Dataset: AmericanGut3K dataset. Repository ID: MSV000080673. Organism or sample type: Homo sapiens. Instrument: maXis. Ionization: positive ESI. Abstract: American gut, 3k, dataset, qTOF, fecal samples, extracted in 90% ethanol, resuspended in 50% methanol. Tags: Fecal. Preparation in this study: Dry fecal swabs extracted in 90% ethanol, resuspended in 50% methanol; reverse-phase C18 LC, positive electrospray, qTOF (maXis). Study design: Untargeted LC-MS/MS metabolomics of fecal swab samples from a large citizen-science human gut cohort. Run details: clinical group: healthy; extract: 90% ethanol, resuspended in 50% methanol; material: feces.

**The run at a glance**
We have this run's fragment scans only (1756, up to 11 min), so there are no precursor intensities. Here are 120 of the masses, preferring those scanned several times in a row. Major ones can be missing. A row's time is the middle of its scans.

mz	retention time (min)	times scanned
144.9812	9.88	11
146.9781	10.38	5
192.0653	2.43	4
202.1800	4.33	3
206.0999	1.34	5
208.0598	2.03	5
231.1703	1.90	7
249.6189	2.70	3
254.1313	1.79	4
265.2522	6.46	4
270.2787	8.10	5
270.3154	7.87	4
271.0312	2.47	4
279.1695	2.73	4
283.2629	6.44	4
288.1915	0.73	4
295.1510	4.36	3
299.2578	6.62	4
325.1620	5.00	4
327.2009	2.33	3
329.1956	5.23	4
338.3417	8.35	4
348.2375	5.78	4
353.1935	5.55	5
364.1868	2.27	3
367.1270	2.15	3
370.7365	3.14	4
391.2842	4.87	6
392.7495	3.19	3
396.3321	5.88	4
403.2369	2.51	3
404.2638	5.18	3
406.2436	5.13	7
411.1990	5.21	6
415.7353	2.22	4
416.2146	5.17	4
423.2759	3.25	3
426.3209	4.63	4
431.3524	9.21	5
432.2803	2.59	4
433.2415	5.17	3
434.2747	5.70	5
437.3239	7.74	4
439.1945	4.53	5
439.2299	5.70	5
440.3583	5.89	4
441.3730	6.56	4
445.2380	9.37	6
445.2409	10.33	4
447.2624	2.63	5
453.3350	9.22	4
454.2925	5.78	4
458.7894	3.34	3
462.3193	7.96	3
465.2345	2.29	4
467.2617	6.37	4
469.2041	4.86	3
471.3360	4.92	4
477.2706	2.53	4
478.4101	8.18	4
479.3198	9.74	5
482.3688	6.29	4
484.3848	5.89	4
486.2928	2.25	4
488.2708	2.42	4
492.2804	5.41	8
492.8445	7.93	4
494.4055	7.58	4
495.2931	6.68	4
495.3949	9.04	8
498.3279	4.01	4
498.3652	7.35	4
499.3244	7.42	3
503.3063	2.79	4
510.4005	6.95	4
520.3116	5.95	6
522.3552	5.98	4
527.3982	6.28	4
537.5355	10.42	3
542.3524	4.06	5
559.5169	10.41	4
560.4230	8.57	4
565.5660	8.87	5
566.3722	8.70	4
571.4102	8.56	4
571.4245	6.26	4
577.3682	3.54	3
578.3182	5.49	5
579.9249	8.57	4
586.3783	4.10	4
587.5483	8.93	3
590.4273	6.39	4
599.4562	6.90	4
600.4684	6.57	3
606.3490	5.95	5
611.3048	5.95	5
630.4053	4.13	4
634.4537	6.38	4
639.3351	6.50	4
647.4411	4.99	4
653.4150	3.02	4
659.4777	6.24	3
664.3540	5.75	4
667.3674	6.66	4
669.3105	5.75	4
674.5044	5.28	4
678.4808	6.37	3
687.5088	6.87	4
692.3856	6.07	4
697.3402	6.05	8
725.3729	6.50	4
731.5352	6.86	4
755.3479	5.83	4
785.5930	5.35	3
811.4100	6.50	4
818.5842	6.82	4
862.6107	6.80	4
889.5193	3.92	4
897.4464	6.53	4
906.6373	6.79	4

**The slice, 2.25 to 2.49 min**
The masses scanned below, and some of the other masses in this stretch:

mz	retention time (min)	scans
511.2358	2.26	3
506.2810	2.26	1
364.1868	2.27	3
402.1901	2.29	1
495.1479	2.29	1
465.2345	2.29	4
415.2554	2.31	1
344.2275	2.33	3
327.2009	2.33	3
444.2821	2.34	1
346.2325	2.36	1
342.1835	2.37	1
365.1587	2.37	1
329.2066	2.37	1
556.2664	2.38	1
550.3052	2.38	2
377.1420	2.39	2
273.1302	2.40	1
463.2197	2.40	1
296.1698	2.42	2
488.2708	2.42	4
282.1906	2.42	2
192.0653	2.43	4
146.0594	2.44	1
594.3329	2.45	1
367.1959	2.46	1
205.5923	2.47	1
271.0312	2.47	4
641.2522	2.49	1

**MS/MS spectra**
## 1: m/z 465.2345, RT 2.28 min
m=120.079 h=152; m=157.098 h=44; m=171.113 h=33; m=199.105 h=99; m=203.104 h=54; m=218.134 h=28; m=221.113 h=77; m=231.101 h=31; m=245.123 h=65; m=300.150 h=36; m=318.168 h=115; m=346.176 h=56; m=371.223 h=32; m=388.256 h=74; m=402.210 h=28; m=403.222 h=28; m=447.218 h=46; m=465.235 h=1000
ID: Tentative composition C22H33N4O7+.

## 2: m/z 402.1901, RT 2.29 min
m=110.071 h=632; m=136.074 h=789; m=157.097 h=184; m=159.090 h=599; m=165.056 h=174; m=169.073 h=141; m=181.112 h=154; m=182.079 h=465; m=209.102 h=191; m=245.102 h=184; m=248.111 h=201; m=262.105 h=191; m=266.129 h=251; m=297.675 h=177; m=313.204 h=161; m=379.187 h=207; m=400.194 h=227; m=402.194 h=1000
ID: Not annotated.

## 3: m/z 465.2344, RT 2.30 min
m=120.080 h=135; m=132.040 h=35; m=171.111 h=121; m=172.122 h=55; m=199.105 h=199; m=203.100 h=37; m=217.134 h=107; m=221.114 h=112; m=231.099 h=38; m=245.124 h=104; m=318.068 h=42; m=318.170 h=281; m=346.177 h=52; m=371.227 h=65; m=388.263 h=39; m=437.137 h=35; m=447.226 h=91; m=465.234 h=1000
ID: C22H33N4O7+; most likely C22H32N4O7 as [M+H]+. No structure assigned. Confidence 0.75.
Chance of each structure for C22H32N4O7 [M+H]+:
- 13% CC(O)C(NC(=O)C(NC(=O)C1CCCN1C(=O)C(N)Cc1ccccc1)C(C)O)C(=O)O (in silico)
- 87% none of these
Assigned peaks:
- m/z 120.080 C8H10N+
- m/z 132.040 C3H6N3O3+
- m/z 217.134 C13H17N2O+
- m/z 221.114 C8H17N2O5+
- m/z 231.099 C12H13N3O2+•
- m/z 245.124 C9H17N4O4+
- m/z 318.170 C18H24NO4+
- m/z 465.234 C22H33N4O7+ precursor

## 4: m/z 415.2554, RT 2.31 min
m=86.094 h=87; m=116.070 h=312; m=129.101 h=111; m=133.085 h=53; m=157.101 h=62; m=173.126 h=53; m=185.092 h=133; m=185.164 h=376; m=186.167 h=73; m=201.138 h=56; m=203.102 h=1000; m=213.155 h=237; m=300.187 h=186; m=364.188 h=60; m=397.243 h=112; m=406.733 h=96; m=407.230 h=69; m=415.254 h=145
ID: Composition C19H35N4O6+; not identified further. Confidence 0.92.
Chance of each structure for C19H34N4O6 [M+H]+:
- 4% CCC(C)C(NC(=O)C(N)C(C)C)C(=O)NC(CO)C(=O)N1CCCC1C(=O)O (in silico)
- 3% CCC(C)C(N)C(=O)NC(C(=O)NC(CO)C(=O)N1CCCC1C(=O)O)C(C)C (in silico)
- 3% CC(C)CC(NC(=O)C(N)C(C)C)C(=O)NC(CO)C(=O)N1CCCC1C(=O)O (in silico)
- 90% none of these
Assigned peaks:
- m/z 116.070 C5H10NO2+
- m/z 133.085 C6H13O3+
- m/z 157.101 C12H13+
- m/z 185.092 C8H13N2O3+
- m/z 185.164 C10H21N2O+
- m/z 201.138 C13H17N2+
- m/z 203.102 C8H15N2O4+
- m/z 397.243 C19H33N4O5+ (H2O lost)
- m/z 415.254 C19H35N4O6+ precursor

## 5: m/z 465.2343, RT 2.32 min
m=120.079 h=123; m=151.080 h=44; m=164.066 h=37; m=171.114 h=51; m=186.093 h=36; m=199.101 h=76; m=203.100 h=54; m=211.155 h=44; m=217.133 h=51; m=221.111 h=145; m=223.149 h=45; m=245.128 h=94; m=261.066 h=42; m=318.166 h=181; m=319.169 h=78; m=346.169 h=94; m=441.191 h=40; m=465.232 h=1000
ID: Tentative composition C22H33N4O7+.

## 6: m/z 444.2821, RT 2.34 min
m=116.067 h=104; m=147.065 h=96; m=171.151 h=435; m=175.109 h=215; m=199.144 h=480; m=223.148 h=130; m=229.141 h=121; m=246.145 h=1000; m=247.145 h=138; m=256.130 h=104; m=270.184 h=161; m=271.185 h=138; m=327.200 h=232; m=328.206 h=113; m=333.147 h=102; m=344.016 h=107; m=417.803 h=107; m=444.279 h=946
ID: Unassigned.

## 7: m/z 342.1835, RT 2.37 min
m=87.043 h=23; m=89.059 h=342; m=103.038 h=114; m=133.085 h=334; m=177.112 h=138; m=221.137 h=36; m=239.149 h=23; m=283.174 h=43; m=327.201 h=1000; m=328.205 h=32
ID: Reads as magnesium adduct ion (MgC18H28N3S+). Confidence 0.64.

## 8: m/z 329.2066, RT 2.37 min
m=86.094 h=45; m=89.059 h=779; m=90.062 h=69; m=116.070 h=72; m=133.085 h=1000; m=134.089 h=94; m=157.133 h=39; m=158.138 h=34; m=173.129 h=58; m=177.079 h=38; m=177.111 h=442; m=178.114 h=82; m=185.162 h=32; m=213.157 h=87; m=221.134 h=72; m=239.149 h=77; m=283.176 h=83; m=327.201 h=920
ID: Fragments with one fitting formula: 116.070 C5H10NO2+, 89.059 C4H9O2+. Possible markers: 89.059 (polyethylene glycol unit).

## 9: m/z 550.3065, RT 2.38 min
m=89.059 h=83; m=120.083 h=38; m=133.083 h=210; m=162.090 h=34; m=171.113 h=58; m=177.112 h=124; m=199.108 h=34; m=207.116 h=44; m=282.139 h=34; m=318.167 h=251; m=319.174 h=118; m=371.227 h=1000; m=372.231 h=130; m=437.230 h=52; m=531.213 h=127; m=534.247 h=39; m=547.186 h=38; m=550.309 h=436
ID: C22H48NO14+; most likely C22H44O14 as [M+NH4]+. No structure assigned. Confidence 0.88. Likely class: Organooxygen compounds. This scan alone may not settle the call.
Chance of each structure for C22H44O14 [M+NH4]+:
- 16% OCCOCCOCCOCCOCCOCCOCCOCCOC1OC(CO)C(O)C(O)C1O (in silico)
- 84% none of these
Assigned peaks:
- m/z 89.059 C4H9O2+
- m/z 207.116 C16H15+
- m/z 371.227 C16H35O9+
- m/z 550.309 C22H48NO14+ precursor

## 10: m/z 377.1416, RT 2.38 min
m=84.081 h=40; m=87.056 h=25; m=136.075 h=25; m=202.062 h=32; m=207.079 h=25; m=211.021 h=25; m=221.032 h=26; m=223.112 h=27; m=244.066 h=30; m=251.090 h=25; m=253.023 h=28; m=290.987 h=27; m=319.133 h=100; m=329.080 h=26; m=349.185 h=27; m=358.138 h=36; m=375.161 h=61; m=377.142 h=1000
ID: Fragments with one fitting formula: 87.056 C3H7N2O+, 84.081 C5H10N+. Possible markers: 84.081 (lysine or pipecolate immonium).

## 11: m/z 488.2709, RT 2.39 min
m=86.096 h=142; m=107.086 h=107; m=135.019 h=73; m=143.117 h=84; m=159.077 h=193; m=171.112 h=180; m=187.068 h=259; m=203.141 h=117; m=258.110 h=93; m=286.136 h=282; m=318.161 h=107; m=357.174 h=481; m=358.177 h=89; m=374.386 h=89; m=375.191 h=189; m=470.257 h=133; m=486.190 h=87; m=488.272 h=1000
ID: Fragments with one fitting formula: 107.086 C8H11+, 86.096 C5H12N+. Possible markers: 86.096 (leucine or isoleucine immonium).

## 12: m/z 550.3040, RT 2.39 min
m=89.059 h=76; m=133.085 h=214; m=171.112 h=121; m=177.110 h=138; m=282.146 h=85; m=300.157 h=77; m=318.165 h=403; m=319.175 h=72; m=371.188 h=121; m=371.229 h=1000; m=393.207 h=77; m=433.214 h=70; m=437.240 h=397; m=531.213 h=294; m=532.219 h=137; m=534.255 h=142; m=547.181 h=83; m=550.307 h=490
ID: Tentative composition C22H48NO14+. This scan alone may not settle the call. Confidence 0.71.
Assigned peaks:
- m/z 89.059 C4H9O2+
- m/z 133.085 C6H13O3+
- m/z 300.157 C18H22NO3+
- m/z 371.188 C15H31O10+
- m/z 437.240 C20H37O10+
- m/z 550.307 C22H48NO14+ precursor

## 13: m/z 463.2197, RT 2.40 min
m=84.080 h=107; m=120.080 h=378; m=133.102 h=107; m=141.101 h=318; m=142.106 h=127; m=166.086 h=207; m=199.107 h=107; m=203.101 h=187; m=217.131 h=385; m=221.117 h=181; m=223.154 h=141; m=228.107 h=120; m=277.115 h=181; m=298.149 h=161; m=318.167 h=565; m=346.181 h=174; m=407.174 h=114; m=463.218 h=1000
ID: Fragments with one fitting formula: 120.080 C8H10N+, 84.080 C5H10N+. Possible markers: 120.080 (phenylalanine immonium), 84.080 (lysine or pipecolate immonium).

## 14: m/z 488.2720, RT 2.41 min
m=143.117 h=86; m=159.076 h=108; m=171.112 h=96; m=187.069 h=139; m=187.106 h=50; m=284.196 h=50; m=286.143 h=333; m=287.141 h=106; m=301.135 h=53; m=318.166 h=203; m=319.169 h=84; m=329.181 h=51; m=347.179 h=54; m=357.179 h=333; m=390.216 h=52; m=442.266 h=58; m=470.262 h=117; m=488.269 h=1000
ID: Mass differences fit H2O to 470.262, CH2O2 to 442.266. Fragments with one fitting formula: 159.076 C6H11N2O3+. Ranked ion formulas (unconfirmed): C24H39N3NaO6+, score 0.15.

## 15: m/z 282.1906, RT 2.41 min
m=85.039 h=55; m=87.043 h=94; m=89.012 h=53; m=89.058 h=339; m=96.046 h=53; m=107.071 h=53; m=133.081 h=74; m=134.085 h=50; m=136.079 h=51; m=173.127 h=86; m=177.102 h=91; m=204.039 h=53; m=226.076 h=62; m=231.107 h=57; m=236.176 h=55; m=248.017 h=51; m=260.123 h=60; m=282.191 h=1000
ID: Tentative composition C12H28NO6+.

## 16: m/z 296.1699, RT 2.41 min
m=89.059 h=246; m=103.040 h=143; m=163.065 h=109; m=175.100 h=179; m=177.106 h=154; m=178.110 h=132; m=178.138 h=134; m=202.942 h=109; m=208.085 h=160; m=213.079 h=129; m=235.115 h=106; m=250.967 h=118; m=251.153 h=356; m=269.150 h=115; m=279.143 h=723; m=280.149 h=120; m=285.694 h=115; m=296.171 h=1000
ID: Tentative composition C12H26NO7+. This scan alone may not settle the call.

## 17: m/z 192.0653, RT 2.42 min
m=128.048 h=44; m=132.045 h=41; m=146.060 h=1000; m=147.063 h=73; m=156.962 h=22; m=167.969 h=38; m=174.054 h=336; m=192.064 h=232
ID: Tentatively (2-oxo-2,3-dihydro-1H-indol-3-yl)acetic acid, O=C(O)CC1C(O)=Nc2ccccc21 (C10H9NO3, [M+H]+). This scan alone may not settle the call. Confidence 0.57.
Chance of each structure for C10H9NO3 [M+H]+:
- 57% (2-oxo-2,3-dihydro-1H-indol-3-yl)acetic acid, O=C(O)CC1C(O)=Nc2ccccc21
- 4% 5-hydroxyindole-3-acetic acid, O=C(O)Cc1c[nH]c2ccc(O)cc12
- 39% none of these
Assigned peaks:
- m/z 128.048 C9H6N+ (CH2O2 + H2O lost)
- m/z 146.060 C9H8NO+ (CH2O2 lost)
- m/z 174.054 C10H8NO2+ (H2O lost)
- m/z 192.064 C10H10NO3+ precursor

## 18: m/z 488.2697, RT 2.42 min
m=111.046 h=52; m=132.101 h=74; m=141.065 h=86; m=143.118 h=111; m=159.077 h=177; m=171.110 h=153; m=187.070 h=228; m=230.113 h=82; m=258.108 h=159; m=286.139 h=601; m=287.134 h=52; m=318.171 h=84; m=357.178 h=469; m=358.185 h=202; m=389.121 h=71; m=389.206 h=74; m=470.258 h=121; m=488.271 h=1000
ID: Tentative composition C21H38N5O8+. Confidence 0.63.
Assigned peaks:
- m/z 132.101 C6H14NO2+
- m/z 141.065 C6H9N2O2+
- m/z 143.118 C7H15N2O+
- m/z 159.077 C6H11N2O3+
- m/z 187.070 C7H11N2O4+
- m/z 230.113 C9H16N3O4+
- m/z 258.108 C10H16N3O5+
- m/z 286.139 C12H20N3O5+
- m/z 287.134 C11H19N4O5+
- m/z 318.171 C18H24NO4+
- m/z 470.258 C21H36N5O7+ (H2O lost)
- m/z 488.271 C21H38N5O8+ precursor

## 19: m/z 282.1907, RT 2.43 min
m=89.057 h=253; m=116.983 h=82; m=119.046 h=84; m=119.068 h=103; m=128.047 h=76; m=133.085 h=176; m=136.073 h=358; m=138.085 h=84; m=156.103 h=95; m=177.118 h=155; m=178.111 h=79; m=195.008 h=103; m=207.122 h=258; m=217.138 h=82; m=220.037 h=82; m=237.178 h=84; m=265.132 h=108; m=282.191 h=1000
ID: Tentative composition C12H28NO6+. This scan alone may not settle the call.

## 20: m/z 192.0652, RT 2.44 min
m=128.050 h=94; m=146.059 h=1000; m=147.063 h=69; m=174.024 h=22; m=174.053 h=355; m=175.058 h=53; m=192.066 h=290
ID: Tentatively (2-oxo-2,3-dihydro-1H-indol-3-yl)acetic acid, O=C(O)CC1C(O)=Nc2ccccc21 (C10H9NO3, [M+H]+). This scan alone may not settle the call. Confidence 0.57.
Chance of each structure for C10H9NO3 [M+H]+:
- 57% (2-oxo-2,3-dihydro-1H-indol-3-yl)acetic acid, O=C(O)CC1C(O)=Nc2ccccc21
- 4% 5-hydroxyindole-3-acetic acid, O=C(O)Cc1c[nH]c2ccc(O)cc12
- 39% none of these
Assigned peaks:
- m/z 128.050 C9H6N+ (CH2O2 + H2O lost)
- m/z 146.059 C9H8NO+ (CH2O2 lost)
- m/z 192.066 C10H10NO3+ precursor

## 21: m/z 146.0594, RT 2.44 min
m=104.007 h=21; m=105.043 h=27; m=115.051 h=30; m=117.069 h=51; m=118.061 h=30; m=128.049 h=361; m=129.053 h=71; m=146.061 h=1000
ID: Composition C9H8NO+; not identified further. This scan alone may not settle the call. Confidence 0.97.
Assigned peaks:
- m/z 128.049 C9H6N+ (H2O lost)
- m/z 146.061 C9H8NO+ precursor

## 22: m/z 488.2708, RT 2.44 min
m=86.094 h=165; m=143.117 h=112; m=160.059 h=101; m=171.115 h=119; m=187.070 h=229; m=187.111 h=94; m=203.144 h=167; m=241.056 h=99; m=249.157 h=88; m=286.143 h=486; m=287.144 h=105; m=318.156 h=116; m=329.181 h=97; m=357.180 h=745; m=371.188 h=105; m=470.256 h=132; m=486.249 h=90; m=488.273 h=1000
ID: Tentative composition C21H38N5O8+. Confidence 0.58.
Assigned peaks:
- m/z 187.070 C7H11N2O4+
- m/z 187.111 C13H15O+
- m/z 241.056 C8H9N4O5+
- m/z 318.156 C14H24NO7+
- m/z 329.181 C14H25N4O5+
- m/z 357.180 C20H25N2O4+
- m/z 488.273 C21H38N5O8+ precursor

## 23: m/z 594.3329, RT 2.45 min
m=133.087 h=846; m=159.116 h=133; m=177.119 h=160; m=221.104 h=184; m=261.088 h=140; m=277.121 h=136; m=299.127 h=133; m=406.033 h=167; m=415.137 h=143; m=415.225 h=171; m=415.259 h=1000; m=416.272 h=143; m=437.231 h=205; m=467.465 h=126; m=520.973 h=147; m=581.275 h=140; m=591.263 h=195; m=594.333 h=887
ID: Composition C24H52NO15+; not identified further. This scan alone may not settle the call.

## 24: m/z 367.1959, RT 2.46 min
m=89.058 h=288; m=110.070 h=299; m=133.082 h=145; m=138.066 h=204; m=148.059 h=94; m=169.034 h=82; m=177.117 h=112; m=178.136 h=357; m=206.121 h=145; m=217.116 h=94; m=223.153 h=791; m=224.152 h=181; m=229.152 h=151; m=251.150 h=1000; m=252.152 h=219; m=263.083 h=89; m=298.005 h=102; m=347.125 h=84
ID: Tentative composition C16H31O9+. This scan alone may not settle the call.

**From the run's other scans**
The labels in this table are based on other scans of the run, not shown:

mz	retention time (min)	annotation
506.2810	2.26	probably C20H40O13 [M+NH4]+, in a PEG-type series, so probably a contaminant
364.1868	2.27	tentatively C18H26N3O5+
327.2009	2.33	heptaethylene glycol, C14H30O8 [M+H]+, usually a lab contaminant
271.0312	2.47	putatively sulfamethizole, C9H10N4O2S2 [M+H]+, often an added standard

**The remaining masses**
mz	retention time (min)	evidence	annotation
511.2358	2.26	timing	probably [M+Na]+ of the molecule that gives 506.2810 (C20H40O13), in a PEG-type series, so probably a contaminant
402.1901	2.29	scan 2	unknown
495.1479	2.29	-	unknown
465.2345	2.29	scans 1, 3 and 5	probably C22H32N4O7 [M+H]+
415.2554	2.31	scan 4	C19H35N4O6+
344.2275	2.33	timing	probably [M+NH4]+ of the molecule that gives 327.2009 (heptaethylene glycol), usually a lab contaminant
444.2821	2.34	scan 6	unknown
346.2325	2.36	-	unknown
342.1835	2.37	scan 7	probably a magnesium adduct ion, in a PEG-type series, so probably a contaminant
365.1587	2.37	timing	probably [M+K]+ of the molecule that gives 327.2009 (heptaethylene glycol), usually a lab contaminant
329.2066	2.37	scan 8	unknown
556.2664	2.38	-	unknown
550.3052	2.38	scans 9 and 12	probably C22H44O14 [M+NH4]+, in a PEG-type series, so probably a contaminant
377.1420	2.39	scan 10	unknown
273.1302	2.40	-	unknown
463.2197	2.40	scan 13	unknown
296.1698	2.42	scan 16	tentatively C12H26NO7+
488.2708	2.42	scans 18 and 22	tentatively C21H38N5O8+
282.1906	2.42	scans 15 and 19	tentatively C12H28NO6+
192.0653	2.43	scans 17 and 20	tentatively (2-oxo-2,3-dihydro-1H-indol-3-yl)acetic acid, C10H9NO3 [M+H]+
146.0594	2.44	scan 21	probably C9H8NO+
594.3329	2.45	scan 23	probably C24H52NO15+, in a PEG-type series, so probably a contaminant
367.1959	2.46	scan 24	tentatively C16H31O9+
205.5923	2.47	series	probably a PEG-type polymer or detergent, in a series 44.026 Da apart in neutral mass
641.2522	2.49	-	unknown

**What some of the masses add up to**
- At 2.26 min, 2 masses probably come from one molecule, C20H40O13, in a PEG-type series, so probably a contaminant: 506.2810 [M+NH4]+ and 511.2358 [M+Na]+.
- At 2.33 min, 3 masses probably come from one molecule, heptaethylene glycol (C14H30O8), usually a lab contaminant: 327.2009 [M+H]+, 344.2275 [M+NH4]+ and 365.1587 [M+K]+.